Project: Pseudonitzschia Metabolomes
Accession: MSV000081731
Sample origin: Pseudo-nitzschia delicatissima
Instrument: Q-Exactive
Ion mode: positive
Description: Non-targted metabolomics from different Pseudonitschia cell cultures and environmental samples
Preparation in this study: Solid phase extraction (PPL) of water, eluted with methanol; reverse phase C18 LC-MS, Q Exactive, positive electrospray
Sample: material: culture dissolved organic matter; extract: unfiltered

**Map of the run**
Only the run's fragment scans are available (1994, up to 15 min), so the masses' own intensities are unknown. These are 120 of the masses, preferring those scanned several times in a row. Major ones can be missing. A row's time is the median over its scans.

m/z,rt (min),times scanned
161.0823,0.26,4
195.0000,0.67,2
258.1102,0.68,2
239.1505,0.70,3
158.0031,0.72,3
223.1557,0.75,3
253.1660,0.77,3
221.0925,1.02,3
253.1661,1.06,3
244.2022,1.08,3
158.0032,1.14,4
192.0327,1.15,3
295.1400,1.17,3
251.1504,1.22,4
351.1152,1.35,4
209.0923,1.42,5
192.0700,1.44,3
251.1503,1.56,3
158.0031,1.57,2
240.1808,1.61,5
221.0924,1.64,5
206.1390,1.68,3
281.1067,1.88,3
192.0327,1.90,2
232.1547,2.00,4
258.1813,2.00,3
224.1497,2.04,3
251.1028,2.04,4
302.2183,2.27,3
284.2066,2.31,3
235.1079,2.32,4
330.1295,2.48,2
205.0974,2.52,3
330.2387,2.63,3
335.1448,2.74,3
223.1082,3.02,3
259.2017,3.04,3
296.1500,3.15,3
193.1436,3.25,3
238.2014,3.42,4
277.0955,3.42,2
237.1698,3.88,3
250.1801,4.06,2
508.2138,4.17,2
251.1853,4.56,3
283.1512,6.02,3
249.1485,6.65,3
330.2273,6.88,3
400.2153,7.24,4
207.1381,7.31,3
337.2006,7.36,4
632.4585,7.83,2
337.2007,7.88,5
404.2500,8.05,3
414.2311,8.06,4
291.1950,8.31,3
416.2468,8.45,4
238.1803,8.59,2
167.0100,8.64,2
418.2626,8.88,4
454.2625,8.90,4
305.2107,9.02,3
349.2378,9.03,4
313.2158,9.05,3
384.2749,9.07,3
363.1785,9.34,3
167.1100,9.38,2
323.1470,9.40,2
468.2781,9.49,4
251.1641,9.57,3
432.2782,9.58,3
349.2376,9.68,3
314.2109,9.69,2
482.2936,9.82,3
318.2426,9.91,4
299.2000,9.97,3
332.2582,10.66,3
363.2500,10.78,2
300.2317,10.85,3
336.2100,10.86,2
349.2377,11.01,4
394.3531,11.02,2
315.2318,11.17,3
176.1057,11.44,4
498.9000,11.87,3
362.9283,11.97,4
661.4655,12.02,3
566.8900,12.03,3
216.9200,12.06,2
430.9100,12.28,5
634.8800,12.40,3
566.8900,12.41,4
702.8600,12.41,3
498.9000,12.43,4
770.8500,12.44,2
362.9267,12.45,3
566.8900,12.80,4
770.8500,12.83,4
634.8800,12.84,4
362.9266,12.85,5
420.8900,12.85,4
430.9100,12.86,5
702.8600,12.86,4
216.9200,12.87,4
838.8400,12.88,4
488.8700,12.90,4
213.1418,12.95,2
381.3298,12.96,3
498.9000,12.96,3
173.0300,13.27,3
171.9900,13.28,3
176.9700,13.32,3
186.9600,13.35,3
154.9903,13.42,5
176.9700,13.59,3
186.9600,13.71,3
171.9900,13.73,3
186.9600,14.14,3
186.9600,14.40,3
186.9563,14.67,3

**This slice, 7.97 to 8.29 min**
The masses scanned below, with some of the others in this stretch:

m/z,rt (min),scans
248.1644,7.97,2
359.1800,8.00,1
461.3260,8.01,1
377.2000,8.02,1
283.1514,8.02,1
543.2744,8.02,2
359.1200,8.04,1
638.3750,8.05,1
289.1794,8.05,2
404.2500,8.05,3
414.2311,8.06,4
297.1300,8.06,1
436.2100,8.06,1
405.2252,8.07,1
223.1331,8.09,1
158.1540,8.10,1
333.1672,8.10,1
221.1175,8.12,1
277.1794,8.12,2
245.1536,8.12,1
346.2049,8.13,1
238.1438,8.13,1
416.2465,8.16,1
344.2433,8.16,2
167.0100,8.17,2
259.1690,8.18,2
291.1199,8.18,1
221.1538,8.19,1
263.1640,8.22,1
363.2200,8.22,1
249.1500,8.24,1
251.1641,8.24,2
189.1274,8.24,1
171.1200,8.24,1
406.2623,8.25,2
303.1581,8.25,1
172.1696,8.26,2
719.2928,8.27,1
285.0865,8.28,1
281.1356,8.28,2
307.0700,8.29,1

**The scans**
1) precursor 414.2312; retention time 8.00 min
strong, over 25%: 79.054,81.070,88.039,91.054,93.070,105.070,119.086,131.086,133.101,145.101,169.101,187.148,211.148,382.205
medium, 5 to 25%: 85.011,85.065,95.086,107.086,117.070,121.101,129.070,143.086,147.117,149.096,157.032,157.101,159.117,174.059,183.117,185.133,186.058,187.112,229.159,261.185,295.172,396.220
Likely formula C21H35NO5S ([M+H]+, ion C21H36NO5S+). (p = 0.98).
Assigned peaks: 79.054: C6H7+ | 81.070: C6H9+ | 85.011: C4H5S+ | 85.065: C5H9O+ | 88.039: C3H6NO2+ | 91.054: C7H7+ | 93.070: C7H9+ | 95.086: C7H11+ | 105.070: C8H9+ | 107.086: C8H11+ | 117.070: C9H9+ | 119.086: C9H11+ | 121.101: C9H13+ | 129.070: C10H9+ | 131.086: C10H11+ | 133.101: C10H13+ | 143.086: C11H11+ | 145.101: C11H13+ | 147.117: C11H15+ | 149.096: C10H13O+ | 157.032: C7H9O2S+ | 157.101: C12H13+ | 159.117: C12H15+ | 169.101: C13H13+ | 174.059: C7H12NO2S+ | 183.117: C14H15+ | 185.133: C14H17+ | 186.058: C8H12NO2S+ | 187.112: C13H15O+ | 187.148: C14H19+ | 211.148: C16H19+ | 229.159: C16H21O+ | 261.185: C17H25O2+ (C4H11NO3S lost) | 295.172: C17H27O2S+ (C4H9NO3 lost) | 382.205: C20H32NO4S+ (CH4O lost) | 396.220: C21H34NO4S+ (H2O lost)

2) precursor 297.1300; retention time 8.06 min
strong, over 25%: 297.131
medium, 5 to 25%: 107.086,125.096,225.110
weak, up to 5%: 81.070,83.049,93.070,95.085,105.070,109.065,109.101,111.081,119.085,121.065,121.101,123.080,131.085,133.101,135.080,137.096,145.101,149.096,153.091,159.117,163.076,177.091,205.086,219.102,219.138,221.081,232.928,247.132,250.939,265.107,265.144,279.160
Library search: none. Formula: undetermined. Fragments with one fitting formula: 159.117 C12H15+, 145.101 C11H13+, 137.096 C9H13O+, 133.101 C10H13+, 131.085 C10H11+, 125.096 C8H13O+, 121.101 C9H13+, 119.085 C9H11+, 111.081 C7H11O+, 109.101 C8H13+, 109.065 C7H9O+, 107.086 C8H11+, 105.070 C8H9+, 95.085 C7H11+, 93.070 C7H9+, 83.049 C5H7O+, 81.070 C6H9+.

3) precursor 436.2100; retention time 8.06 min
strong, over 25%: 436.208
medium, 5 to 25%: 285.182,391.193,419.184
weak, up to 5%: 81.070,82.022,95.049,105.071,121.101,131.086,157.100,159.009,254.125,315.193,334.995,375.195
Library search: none. Formula: undetermined. Precursor loses NH3 to 419.184. Fragments with one fitting formula: 131.086 C10H11+, 121.101 C9H13+, 95.049 C6H7O+, 81.070 C6H9+.

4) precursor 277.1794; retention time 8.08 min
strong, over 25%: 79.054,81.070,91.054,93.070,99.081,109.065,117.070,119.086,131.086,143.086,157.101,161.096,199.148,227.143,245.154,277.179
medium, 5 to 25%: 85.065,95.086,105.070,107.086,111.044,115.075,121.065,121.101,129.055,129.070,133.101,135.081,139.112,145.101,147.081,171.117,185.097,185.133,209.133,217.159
Ion formula C17H25O3+; adduct and structure open. (p = 1.00).
Assigned peaks: 79.054: C6H7+ (C11H18O3 lost) | 81.070: C6H9+ (C11H16O3 lost) | 85.065: C5H9O+ (C12H16O2 lost) | 91.054: C7H7+ (C10H18O3 lost) | 93.070: C7H9+ (C10H16O3 lost) | 95.086: C7H11+ (C10H14O3 lost) | 99.081: C6H11O+ (C11H14O2 lost) | 105.070: C8H9+ (C9H16O3 lost) | 107.086: C8H11+ (C9H14O3 lost) | 109.065: C7H9O+ (C10H16O2 lost) | 111.044: C6H7O2+ (C11H18O lost) | 115.075: C6H11O2+ (C11H14O lost) | 117.070: C9H9+ (C8H16O3 lost) | 119.086: C9H11+ (C8H14O3 lost) | 121.065: C8H9O+ (C9H16O2 lost) | 121.101: C9H13+ (C8H12O3 lost) | 129.055: C6H9O3+ (C11H16 lost) | 129.070: C10H9+ (C7H16O3 lost) | 131.086: C10H11+ (C7H14O3 lost) | 133.101: C10H13+ (C7H12O3 lost) | 135.081: C9H11O+ (C8H14O2 lost) | 139.112: C9H15O+ (C8H10O2 lost) | 143.086: C11H11+ (C6H14O3 lost) | 145.101: C11H13+ (C6H12O3 lost) | 147.081: C10H11O+ (C7H14O2 lost) | 157.101: C12H13+ (C5H12O3 lost) | 161.096: C11H13O+ (C6H12O2 lost) | 171.117: C13H15+ (C4H10O3 lost) | 185.133: C14H17+ (C3H8O3 lost) | 199.148: C15H19+ (C2H6O3 lost) | 209.133: C16H17+ | 217.159: C15H21O+ (C2H4O2 lost) | 227.143: C16H19O+ | 245.154: C16H21O2+ (CH4O lost) | 277.179: C17H25O3+ precursor

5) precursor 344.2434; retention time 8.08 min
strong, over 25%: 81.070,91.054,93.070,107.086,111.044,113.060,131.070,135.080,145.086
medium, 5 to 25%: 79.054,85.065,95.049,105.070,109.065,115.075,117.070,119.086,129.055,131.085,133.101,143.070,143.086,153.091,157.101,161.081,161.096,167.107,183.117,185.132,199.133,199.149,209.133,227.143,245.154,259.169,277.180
Likely formula C18H30O5 ([M+NH4]+, ion C18H34NO5+). (p = 0.97).
Assigned peaks: 79.054: C6H7+ | 81.070: C6H9+ | 85.065: C5H9O+ | 91.054: C7H7+ | 93.070: C7H9+ | 95.049: C6H7O+ | 105.070: C8H9+ | 107.086: C8H11+ | 109.065: C7H9O+ | 111.044: C6H7O2+ | 113.060: C6H9O2+ | 115.075: C6H11O2+ | 117.070: C9H9+ | 119.086: C9H11+ | 129.055: C6H9O3+ | 131.070: C6H11O3+ | 131.085: C10H11+ | 133.101: C10H13+ | 135.080: C9H11O+ | 143.070: C7H11O3+ | 143.086: C11H11+ | 145.086: C7H13O3+ (C11H21NO2 lost) | 153.091: C9H13O2+ (C9H21NO3 lost) | 157.101: C12H13+ | 161.081: C7H13O4+ (C11H21NO lost) | 161.096: C11H13O+ | 167.107: C10H15O2+ (C8H19NO3 lost) | 183.117: C14H15+ | 185.132: C14H17+ | 199.133: C11H19O3+ (C7H15NO2 lost) | 199.149: C15H19+ | 227.143: C16H19O+ | 245.154: C16H21O2+ | 259.169: C17H23O2+ | 277.180: C17H25O3+

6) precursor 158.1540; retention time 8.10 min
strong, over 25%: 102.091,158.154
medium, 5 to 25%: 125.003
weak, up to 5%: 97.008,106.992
Likely formula C9H19NO ([M+H]+, ion C9H20NO+). (p = 0.91).
Structure candidates for C9H19NO [M+H]+, most likely first: N-(2-methylpropyl)pentanamide, CCCCC(=O)NCC(C)C: 0.13 | not listed: 0.87
Assigned peaks: 102.091: C5H12NO+ (C4H8 lost) | 158.154: C9H20NO+ precursor

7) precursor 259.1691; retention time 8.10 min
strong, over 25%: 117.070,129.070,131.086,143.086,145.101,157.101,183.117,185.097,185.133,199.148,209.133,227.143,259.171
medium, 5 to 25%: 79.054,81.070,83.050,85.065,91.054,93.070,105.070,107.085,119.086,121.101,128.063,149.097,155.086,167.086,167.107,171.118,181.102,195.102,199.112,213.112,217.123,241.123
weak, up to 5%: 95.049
Ion formula C17H23O2+; adduct and structure open. (p = 1.00).
Assigned peaks: 79.054: C6H7+ (C11H16O2 lost) | 81.070: C6H9+ (C11H14O2 lost) | 83.050: C5H7O+ (C12H16O lost) | 85.065: C5H9O+ (C12H14O lost) | 91.054: C7H7+ (C10H16O2 lost) | 93.070: C7H9+ (C10H14O2 lost) | 95.049: C6H7O+ (C11H16O lost) | 105.070: C8H9+ (C9H14O2 lost) | 107.085: C8H11+ (C9H12O2 lost) | 117.070: C9H9+ (C8H14O2 lost) | 119.086: C9H11+ (C8H12O2 lost) | 121.101: C9H13+ (C8H10O2 lost) | 129.070: C10H9+ (C7H14O2 lost) | 131.086: C10H11+ (C7H12O2 lost) | 143.086: C11H11+ (C6H12O2 lost) | 145.101: C11H13+ (C6H10O2 lost) | 149.097: C10H13O+ (C7H10O lost) | 155.086: C12H11+ (C5H12O2 lost) | 157.101: C12H13+ (C5H10O2 lost) | 167.107: C10H15O2+ (C7H8 lost) | 171.118: C13H15+ (C4H8O2 lost) | 181.102: C14H13+ | 183.117: C14H15+ (C3H8O2 lost) | 185.097: C13H13O+ (C4H10O lost) | 185.133: C14H17+ (C3H6O2 lost) | 199.112: C14H15O+ (C3H8O lost) | 199.148: C15H19+ (C2H4O2 lost) | 209.133: C16H17+ | 217.123: C14H17O2+ (C3H6 lost) | 227.143: C16H19O+ (CH4O lost) | 259.171: C17H23O2+ precursor

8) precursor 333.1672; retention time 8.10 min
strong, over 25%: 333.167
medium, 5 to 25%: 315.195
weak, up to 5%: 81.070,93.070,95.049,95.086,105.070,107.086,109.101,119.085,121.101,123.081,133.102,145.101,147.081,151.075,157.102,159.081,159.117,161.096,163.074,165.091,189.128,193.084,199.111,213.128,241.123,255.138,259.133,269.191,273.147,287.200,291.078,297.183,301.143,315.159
Best ion formula, uncertain: C17H26NaO5+. (p = 0.80).
Assigned peaks: 81.070: C6H9+ | 93.070: C7H9+ | 95.049: C6H7O+ | 95.086: C7H11+ | 105.070: C8H9+ | 107.086: C8H11+ | 109.101: C8H13+ | 119.085: C9H11+ | 121.101: C9H13+ | 123.081: C8H11O+ | 133.102: C10H13+ | 145.101: C11H13+ (C6H13NaO5 lost) | 147.081: C10H11O+ (C7H15NaO4 lost) | 151.075: C9H11O2+ (C8H15NaO3 lost) | 157.102: C12H13+ | 159.081: C11H11O+ | 159.117: C12H15+ (C5H11NaO5 lost) | 161.096: C11H13O+ (C6H13NaO4 lost) | 163.074: C8H12NaO2+ (C9H14O3 lost) | 165.091: C10H13O2+ (C7H13NaO3 lost) | 189.128: C13H17O+ (C4H9NaO4 lost) | 193.084: C9H14NaO3+ (C8H12O2 lost) | 199.111: C14H15O+ | 213.128: C15H17O+ | 241.123: C16H17O2+ | 255.138: C17H19O2+ | 259.133: C16H19O3+ | 273.147: C15H22NaO3+ (C2H4O2 lost) | 333.167: C17H26NaO5+ precursor

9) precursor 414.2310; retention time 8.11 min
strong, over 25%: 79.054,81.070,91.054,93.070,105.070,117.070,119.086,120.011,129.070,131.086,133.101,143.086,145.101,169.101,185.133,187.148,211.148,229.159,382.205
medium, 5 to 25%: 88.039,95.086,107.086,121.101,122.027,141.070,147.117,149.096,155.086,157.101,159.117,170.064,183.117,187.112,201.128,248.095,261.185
Likely formula C21H35NO5S ([M+H]+, ion C21H36NO5S+). (p = 0.99).
Assigned peaks: 79.054: C6H7+ | 81.070: C6H9+ | 88.039: C3H6NO2+ | 91.054: C7H7+ | 93.070: C7H9+ | 95.086: C7H11+ | 105.070: C8H9+ | 107.086: C8H11+ | 117.070: C9H9+ | 119.086: C9H11+ | 120.011: C3H6NO2S+ | 121.101: C9H13+ | 122.027: C3H8NO2S+ | 129.070: C10H9+ | 131.086: C10H11+ | 133.101: C10H13+ | 141.070: C11H9+ | 143.086: C11H11+ | 145.101: C11H13+ | 147.117: C11H15+ | 149.096: C10H13O+ | 155.086: C12H11+ | 157.101: C12H13+ | 159.117: C12H15+ | 169.101: C13H13+ | 170.064: C8H12NOS+ | 183.117: C14H15+ | 185.133: C14H17+ | 187.112: C13H15O+ | 187.148: C14H19+ | 201.128: C14H17O+ | 211.148: C16H19+ | 229.159: C16H21O+ | 248.095: C10H18NO4S+ (C11H18O lost) | 261.185: C17H25O2+ (C4H11NO3S lost) | 382.205: C20H32NO4S+ (CH4O lost)

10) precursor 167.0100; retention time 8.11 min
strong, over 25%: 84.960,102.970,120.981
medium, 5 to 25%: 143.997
Probably not a sample metabolite as such: calcium adduct ion, CaC3H8N2O2Na+. (p = 0.86)

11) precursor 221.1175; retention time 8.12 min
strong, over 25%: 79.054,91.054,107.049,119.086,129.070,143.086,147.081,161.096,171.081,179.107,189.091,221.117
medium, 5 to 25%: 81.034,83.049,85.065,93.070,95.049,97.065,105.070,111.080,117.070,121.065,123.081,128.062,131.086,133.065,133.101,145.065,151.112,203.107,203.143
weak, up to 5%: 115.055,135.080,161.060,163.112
Ion formula C13H17O3+; adduct and structure open. (p = 1.00).
Assigned peaks: 79.054: C6H7+ (C7H10O3 lost) | 81.034: C5H5O+ (C8H12O2 lost) | 83.049: C5H7O+ (C8H10O2 lost) | 85.065: C5H9O+ (C8H8O2 lost) | 91.054: C7H7+ (C6H10O3 lost) | 93.070: C7H9+ (C6H8O3 lost) | 95.049: C6H7O+ (C7H10O2 lost) | 97.065: C6H9O+ (C7H8O2 lost) | 105.070: C8H9+ (C5H8O3 lost) | 107.049: C7H7O+ (C6H10O2 lost) | 111.080: C7H11O+ (C6H6O2 lost) | 115.055: C9H7+ (C4H10O3 lost) | 117.070: C9H9+ (C4H8O3 lost) | 119.086: C9H11+ (C4H6O3 lost) | 121.065: C8H9O+ (C5H8O2 lost) | 123.081: C8H11O+ (C5H6O2 lost) | 128.062: C10H8+• | 129.070: C10H9+ (C3H8O3 lost) | 131.086: C10H11+ (C3H6O3 lost) | 133.065: C9H9O+ (C4H8O2 lost) | 133.101: C10H13+ (C3H4O3 lost) | 135.080: C9H11O+ (C4H6O2 lost) | 143.086: C11H11+ (C2H6O3 lost) | 145.065: C10H9O+ (C3H8O2 lost) | 147.081: C10H11O+ (C3H6O2 lost) | 151.112: C10H15O+ (C3H2O2 lost) | 161.060: C10H9O2+ (C3H8O lost) | 161.096: C11H13O+ (C2H4O2 lost) | 163.112: C11H15O+ (C2H2O2 lost) | 171.081: C12H11O+ | 179.107: C11H15O2+ (C2H2O lost) | 189.091: C12H13O2+ (CH4O lost) | 203.107: C13H15O2+ (H2O lost) | 221.117: C13H17O3+ precursor

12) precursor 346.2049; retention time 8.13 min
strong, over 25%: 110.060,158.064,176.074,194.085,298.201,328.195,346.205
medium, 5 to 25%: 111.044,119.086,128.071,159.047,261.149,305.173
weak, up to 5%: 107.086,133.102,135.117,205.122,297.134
Best ion formula, uncertain: C17H32NO4S+. (p = 0.87).
Assigned peaks: 107.086: C8H11+ | 110.060: C6H8NO+ | 111.044: C6H7O2+ | 119.086: C9H11+ | 128.071: C6H10NO2+ | 133.102: C10H13+ | 135.117: C10H15+ | 158.064: C7H12NOS+ (C10H20O3 lost) | 159.047: C7H11O2S+ (C10H21NO2 lost) | 176.074: C7H14NO2S+ (C10H18O2 lost) | 194.085: C7H16NO3S+ (C10H16O lost) | 298.201: C16H28NO4+ (CH4S lost) | 328.195: C17H30NO3S+ (H2O lost) | 346.205: C17H32NO4S+ precursor

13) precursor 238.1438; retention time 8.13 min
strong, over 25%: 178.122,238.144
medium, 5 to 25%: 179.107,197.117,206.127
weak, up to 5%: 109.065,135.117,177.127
Ion formula C13H20NO3+; adduct and structure open. This scan alone may not settle the call.

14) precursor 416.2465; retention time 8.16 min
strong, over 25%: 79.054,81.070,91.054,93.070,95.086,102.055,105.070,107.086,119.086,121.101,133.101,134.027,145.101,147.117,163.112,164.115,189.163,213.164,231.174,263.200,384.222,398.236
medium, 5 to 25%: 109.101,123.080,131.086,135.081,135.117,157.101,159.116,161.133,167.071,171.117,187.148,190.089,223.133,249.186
Ion formula C21H38NO5S+; adduct and structure open. (p = 0.91).
Assigned peaks: 79.054: C6H7+ | 81.070: C6H9+ | 91.054: C7H7+ | 93.070: C7H9+ | 95.086: C7H11+ | 102.055: C4H8NO2+ | 105.070: C8H9+ | 107.086: C8H11+ | 109.101: C8H13+ | 119.086: C9H11+ | 121.101: C9H13+ | 123.080: C8H11O+ | 131.086: C10H11+ | 133.101: C10H13+ | 134.027: C4H8NO2S+ | 135.081: C9H11O+ | 135.117: C10H15+ | 145.101: C11H13+ | 147.117: C11H15+ | 157.101: C12H13+ | 159.116: C12H15+ | 161.133: C12H17+ | 163.112: C11H15O+ | 167.071: C9H11O3+ | 171.117: C13H15+ | 187.148: C14H19+ | 189.163: C14H21+ | 190.089: C8H16NO2S+ | 213.164: C16H21+ | 223.133: C13H19O3+ (C8H19NO2S lost) | 231.174: C16H23O+ | 249.186: C16H25O2+ (C5H13NO3S lost) | 263.200: C17H27O2+ (C4H11NO3S lost) | 384.222: C20H34NO4S+ (CH4O lost) | 398.236: C21H36NO4S+ (H2O lost)

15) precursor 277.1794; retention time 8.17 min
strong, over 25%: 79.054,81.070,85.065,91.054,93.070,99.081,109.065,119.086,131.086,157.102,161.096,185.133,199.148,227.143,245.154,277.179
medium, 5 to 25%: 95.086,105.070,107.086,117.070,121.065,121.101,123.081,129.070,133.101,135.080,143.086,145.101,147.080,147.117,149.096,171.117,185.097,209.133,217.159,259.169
Ion formula C17H25O3+; adduct and structure open. (p = 1.00).
Assigned peaks: 79.054: C6H7+ (C11H18O3 lost) | 81.070: C6H9+ (C11H16O3 lost) | 85.065: C5H9O+ (C12H16O2 lost) | 91.054: C7H7+ (C10H18O3 lost) | 93.070: C7H9+ (C10H16O3 lost) | 95.086: C7H11+ (C10H14O3 lost) | 99.081: C6H11O+ (C11H14O2 lost) | 105.070: C8H9+ (C9H16O3 lost) | 107.086: C8H11+ (C9H14O3 lost) | 109.065: C7H9O+ (C10H16O2 lost) | 117.070: C9H9+ (C8H16O3 lost) | 119.086: C9H11+ (C8H14O3 lost) | 121.065: C8H9O+ (C9H16O2 lost) | 121.101: C9H13+ (C8H12O3 lost) | 123.081: C8H11O+ (C9H14O2 lost) | 129.070: C10H9+ (C7H16O3 lost) | 131.086: C10H11+ (C7H14O3 lost) | 133.101: C10H13+ (C7H12O3 lost) | 135.080: C9H11O+ (C8H14O2 lost) | 143.086: C11H11+ (C6H14O3 lost) | 145.101: C11H13+ (C6H12O3 lost) | 147.080: C10H11O+ (C7H14O2 lost) | 147.117: C11H15+ (C6H10O3 lost) | 149.096: C10H13O+ (C7H12O2 lost) | 157.102: C12H13+ (C5H12O3 lost) | 161.096: C11H13O+ (C6H12O2 lost) | 171.117: C13H15+ (C4H10O3 lost) | 185.133: C14H17+ (C3H8O3 lost) | 199.148: C15H19+ (C2H6O3 lost) | 209.133: C16H17+ | 217.159: C15H21O+ (C2H4O2 lost) | 227.143: C16H19O+ | 245.154: C16H21O2+ (CH4O lost) | 259.169: C17H23O2+ (H2O lost) | 277.179: C17H25O3+ precursor

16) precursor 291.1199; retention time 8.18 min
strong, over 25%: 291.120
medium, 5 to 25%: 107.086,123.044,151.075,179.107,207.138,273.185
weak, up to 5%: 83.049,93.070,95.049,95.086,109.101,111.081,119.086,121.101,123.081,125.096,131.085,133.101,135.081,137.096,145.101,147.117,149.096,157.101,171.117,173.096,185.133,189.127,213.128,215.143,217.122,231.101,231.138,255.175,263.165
Best ion formula, uncertain: C14H20NaO5+. (p = 0.58).
Assigned peaks: 83.049: C5H7O+ | 93.070: C7H9+ (C7H11NaO5 lost) | 95.049: C6H7O+ (C8H13NaO4 lost) | 95.086: C7H11+ (C7H9NaO5 lost) | 107.086: C8H11+ (C6H9NaO5 lost) | 109.101: C8H13+ (C6H7NaO5 lost) | 111.081: C7H11O+ (C7H9NaO4 lost) | 119.086: C9H11+ (C5H9NaO5 lost) | 121.101: C9H13+ (C5H7NaO5 lost) | 123.044: C7H7O2+ (C7H13NaO3 lost) | 123.081: C8H11O+ (C6H9NaO4 lost) | 125.096: C8H13O+ (C6H7NaO4 lost) | 131.085: C10H11+ (C4H9NaO5 lost) | 133.101: C10H13+ (C4H7NaO5 lost) | 135.081: C9H11O+ (C5H9NaO4 lost) | 137.096: C9H13O+ (C5H7NaO4 lost) | 145.101: C11H13+ (C3H7NaO5 lost) | 147.117: C11H15+ (C3H5NaO5 lost) | 149.096: C10H13O+ (C4H7NaO4 lost) | 151.075: C9H11O2+ (C5H9NaO3 lost) | 157.101: C12H13+ | 171.117: C13H15+ | 173.096: C12H13O+ | 179.107: C11H15O2+ (C3H5NaO3 lost) | 189.127: C13H17O+ (CH3NaO4 lost) | 207.138: C13H19O2+ (CHNaO3 lost) | 217.122: C14H17O2+ | 291.120: C14H20NaO5+ precursor

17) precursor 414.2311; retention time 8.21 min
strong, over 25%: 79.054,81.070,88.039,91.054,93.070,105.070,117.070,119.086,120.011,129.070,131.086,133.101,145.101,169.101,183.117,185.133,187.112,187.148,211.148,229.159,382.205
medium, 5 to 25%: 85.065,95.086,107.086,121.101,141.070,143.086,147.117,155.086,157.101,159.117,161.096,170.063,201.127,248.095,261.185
Likely formula C21H35NO5S ([M+H]+, ion C21H36NO5S+). (p = 0.99).
Assigned peaks: 79.054: C6H7+ | 81.070: C6H9+ | 85.065: C5H9O+ | 88.039: C3H6NO2+ | 91.054: C7H7+ | 93.070: C7H9+ | 95.086: C7H11+ | 105.070: C8H9+ | 107.086: C8H11+ | 117.070: C9H9+ | 119.086: C9H11+ | 120.011: C3H6NO2S+ | 121.101: C9H13+ | 129.070: C10H9+ | 131.086: C10H11+ | 133.101: C10H13+ | 141.070: C11H9+ | 143.086: C11H11+ | 145.101: C11H13+ | 147.117: C11H15+ | 155.086: C12H11+ | 157.101: C12H13+ | 159.117: C12H15+ | 161.096: C11H13O+ | 169.101: C13H13+ | 170.063: C8H12NOS+ | 183.117: C14H15+ | 185.133: C14H17+ | 187.112: C13H15O+ | 187.148: C14H19+ | 201.127: C14H17O+ | 211.148: C16H19+ | 229.159: C16H21O+ | 248.095: C10H18NO4S+ (C11H18O lost) | 261.185: C17H25O2+ (C4H11NO3S lost) | 382.205: C20H32NO4S+ (CH4O lost)

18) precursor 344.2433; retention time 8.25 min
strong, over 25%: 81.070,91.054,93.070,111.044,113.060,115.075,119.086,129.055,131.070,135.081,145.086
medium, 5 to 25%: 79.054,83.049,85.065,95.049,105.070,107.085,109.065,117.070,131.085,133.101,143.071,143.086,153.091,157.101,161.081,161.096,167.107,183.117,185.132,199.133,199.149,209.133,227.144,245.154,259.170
Likely formula C18H30O5 ([M+NH4]+, ion C18H34NO5+). (p = 0.97).
Assigned peaks: 79.054: C6H7+ | 81.070: C6H9+ | 83.049: C5H7O+ | 85.065: C5H9O+ | 91.054: C7H7+ | 93.070: C7H9+ | 95.049: C6H7O+ | 105.070: C8H9+ | 107.085: C8H11+ | 109.065: C7H9O+ | 111.044: C6H7O2+ | 113.060: C6H9O2+ | 115.075: C6H11O2+ | 117.070: C9H9+ | 119.086: C9H11+ | 129.055: C6H9O3+ | 131.070: C6H11O3+ | 131.085: C10H11+ | 133.101: C10H13+ | 135.081: C9H11O+ | 143.071: C7H11O3+ | 143.086: C11H11+ | 145.086: C7H13O3+ (C11H21NO2 lost) | 153.091: C9H13O2+ (C9H21NO3 lost) | 157.101: C12H13+ | 161.081: C7H13O4+ (C11H21NO lost) | 161.096: C11H13O+ | 167.107: C10H15O2+ (C8H19NO3 lost) | 183.117: C14H15+ | 185.132: C14H17+ | 199.133: C11H19O3+ (C7H15NO2 lost) | 199.149: C15H19+ | 227.144: C16H19O+ | 245.154: C16H21O2+ | 259.170: C17H23O2+

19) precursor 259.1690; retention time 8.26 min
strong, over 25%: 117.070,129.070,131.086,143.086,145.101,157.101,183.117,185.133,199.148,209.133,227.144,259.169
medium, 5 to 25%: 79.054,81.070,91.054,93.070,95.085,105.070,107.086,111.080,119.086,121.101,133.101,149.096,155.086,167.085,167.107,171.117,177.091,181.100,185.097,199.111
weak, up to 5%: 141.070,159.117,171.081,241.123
Ion formula C17H23O2+; adduct and structure open. (p = 1.00).
Assigned peaks: 79.054: C6H7+ (C11H16O2 lost) | 81.070: C6H9+ (C11H14O2 lost) | 91.054: C7H7+ (C10H16O2 lost) | 93.070: C7H9+ (C10H14O2 lost) | 95.085: C7H11+ (C10H12O2 lost) | 105.070: C8H9+ (C9H14O2 lost) | 107.086: C8H11+ (C9H12O2 lost) | 111.080: C7H11O+ (C10H12O lost) | 117.070: C9H9+ (C8H14O2 lost) | 119.086: C9H11+ (C8H12O2 lost) | 121.101: C9H13+ (C8H10O2 lost) | 129.070: C10H9+ (C7H14O2 lost) | 131.086: C10H11+ (C7H12O2 lost) | 133.101: C10H13+ (C7H10O2 lost) | 141.070: C11H9+ (C6H14O2 lost) | 143.086: C11H11+ (C6H12O2 lost) | 145.101: C11H13+ (C6H10O2 lost) | 149.096: C10H13O+ (C7H10O lost) | 155.086: C12H11+ (C5H12O2 lost) | 157.101: C12H13+ (C5H10O2 lost) | 159.117: C12H15+ (C5H8O2 lost) | 167.107: C10H15O2+ (C7H8 lost) | 171.081: C12H11O+ (C5H12O lost) | 171.117: C13H15+ (C4H8O2 lost) | 177.091: C11H13O2+ (C6H10 lost) | 181.100: C14H13+ | 183.117: C14H15+ (C3H8O2 lost) | 185.097: C13H13O+ (C4H10O lost) | 185.133: C14H17+ (C3H6O2 lost) | 199.111: C14H15O+ (C3H8O lost) | 199.148: C15H19+ (C2H4O2 lost) | 209.133: C16H17+ | 227.144: C16H19O+ (CH4O lost) | 259.169: C17H23O2+ precursor

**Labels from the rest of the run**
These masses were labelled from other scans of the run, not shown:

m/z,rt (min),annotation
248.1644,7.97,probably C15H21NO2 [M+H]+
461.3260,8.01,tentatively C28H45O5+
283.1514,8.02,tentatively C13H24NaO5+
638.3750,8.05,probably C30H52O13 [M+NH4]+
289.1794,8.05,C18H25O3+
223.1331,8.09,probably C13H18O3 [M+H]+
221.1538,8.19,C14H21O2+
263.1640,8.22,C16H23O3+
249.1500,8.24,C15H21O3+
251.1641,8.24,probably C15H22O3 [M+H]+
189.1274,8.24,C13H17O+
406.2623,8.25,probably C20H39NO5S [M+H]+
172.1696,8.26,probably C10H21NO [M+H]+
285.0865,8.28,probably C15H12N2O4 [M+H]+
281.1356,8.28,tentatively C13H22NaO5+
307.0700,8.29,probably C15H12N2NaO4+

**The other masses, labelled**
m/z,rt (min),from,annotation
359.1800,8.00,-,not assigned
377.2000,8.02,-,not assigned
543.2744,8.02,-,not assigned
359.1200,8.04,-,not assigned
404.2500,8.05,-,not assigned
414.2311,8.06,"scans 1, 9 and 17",probably C21H35NO5S [M+H]+
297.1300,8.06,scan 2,not assigned
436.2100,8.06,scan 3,not assigned
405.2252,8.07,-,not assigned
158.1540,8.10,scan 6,probably C9H19NO [M+H]+
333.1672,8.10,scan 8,tentatively C17H26NaO5+
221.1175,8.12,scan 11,C13H17O3+
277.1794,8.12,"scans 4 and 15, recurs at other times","C17H25O3+ (perhaps background, or a peak's tail)"
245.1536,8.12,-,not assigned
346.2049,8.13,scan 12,tentatively C17H32NO4S+
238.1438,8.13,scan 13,probably C13H20NO3+
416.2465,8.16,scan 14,C21H38NO5S+
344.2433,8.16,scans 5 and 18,probably C18H30O5 [M+NH4]+
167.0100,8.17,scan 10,probably a calcium adduct ion
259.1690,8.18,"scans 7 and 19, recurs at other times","C17H23O2+ (perhaps background, or a peak's tail)"
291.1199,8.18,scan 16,tentatively C14H20NaO5+
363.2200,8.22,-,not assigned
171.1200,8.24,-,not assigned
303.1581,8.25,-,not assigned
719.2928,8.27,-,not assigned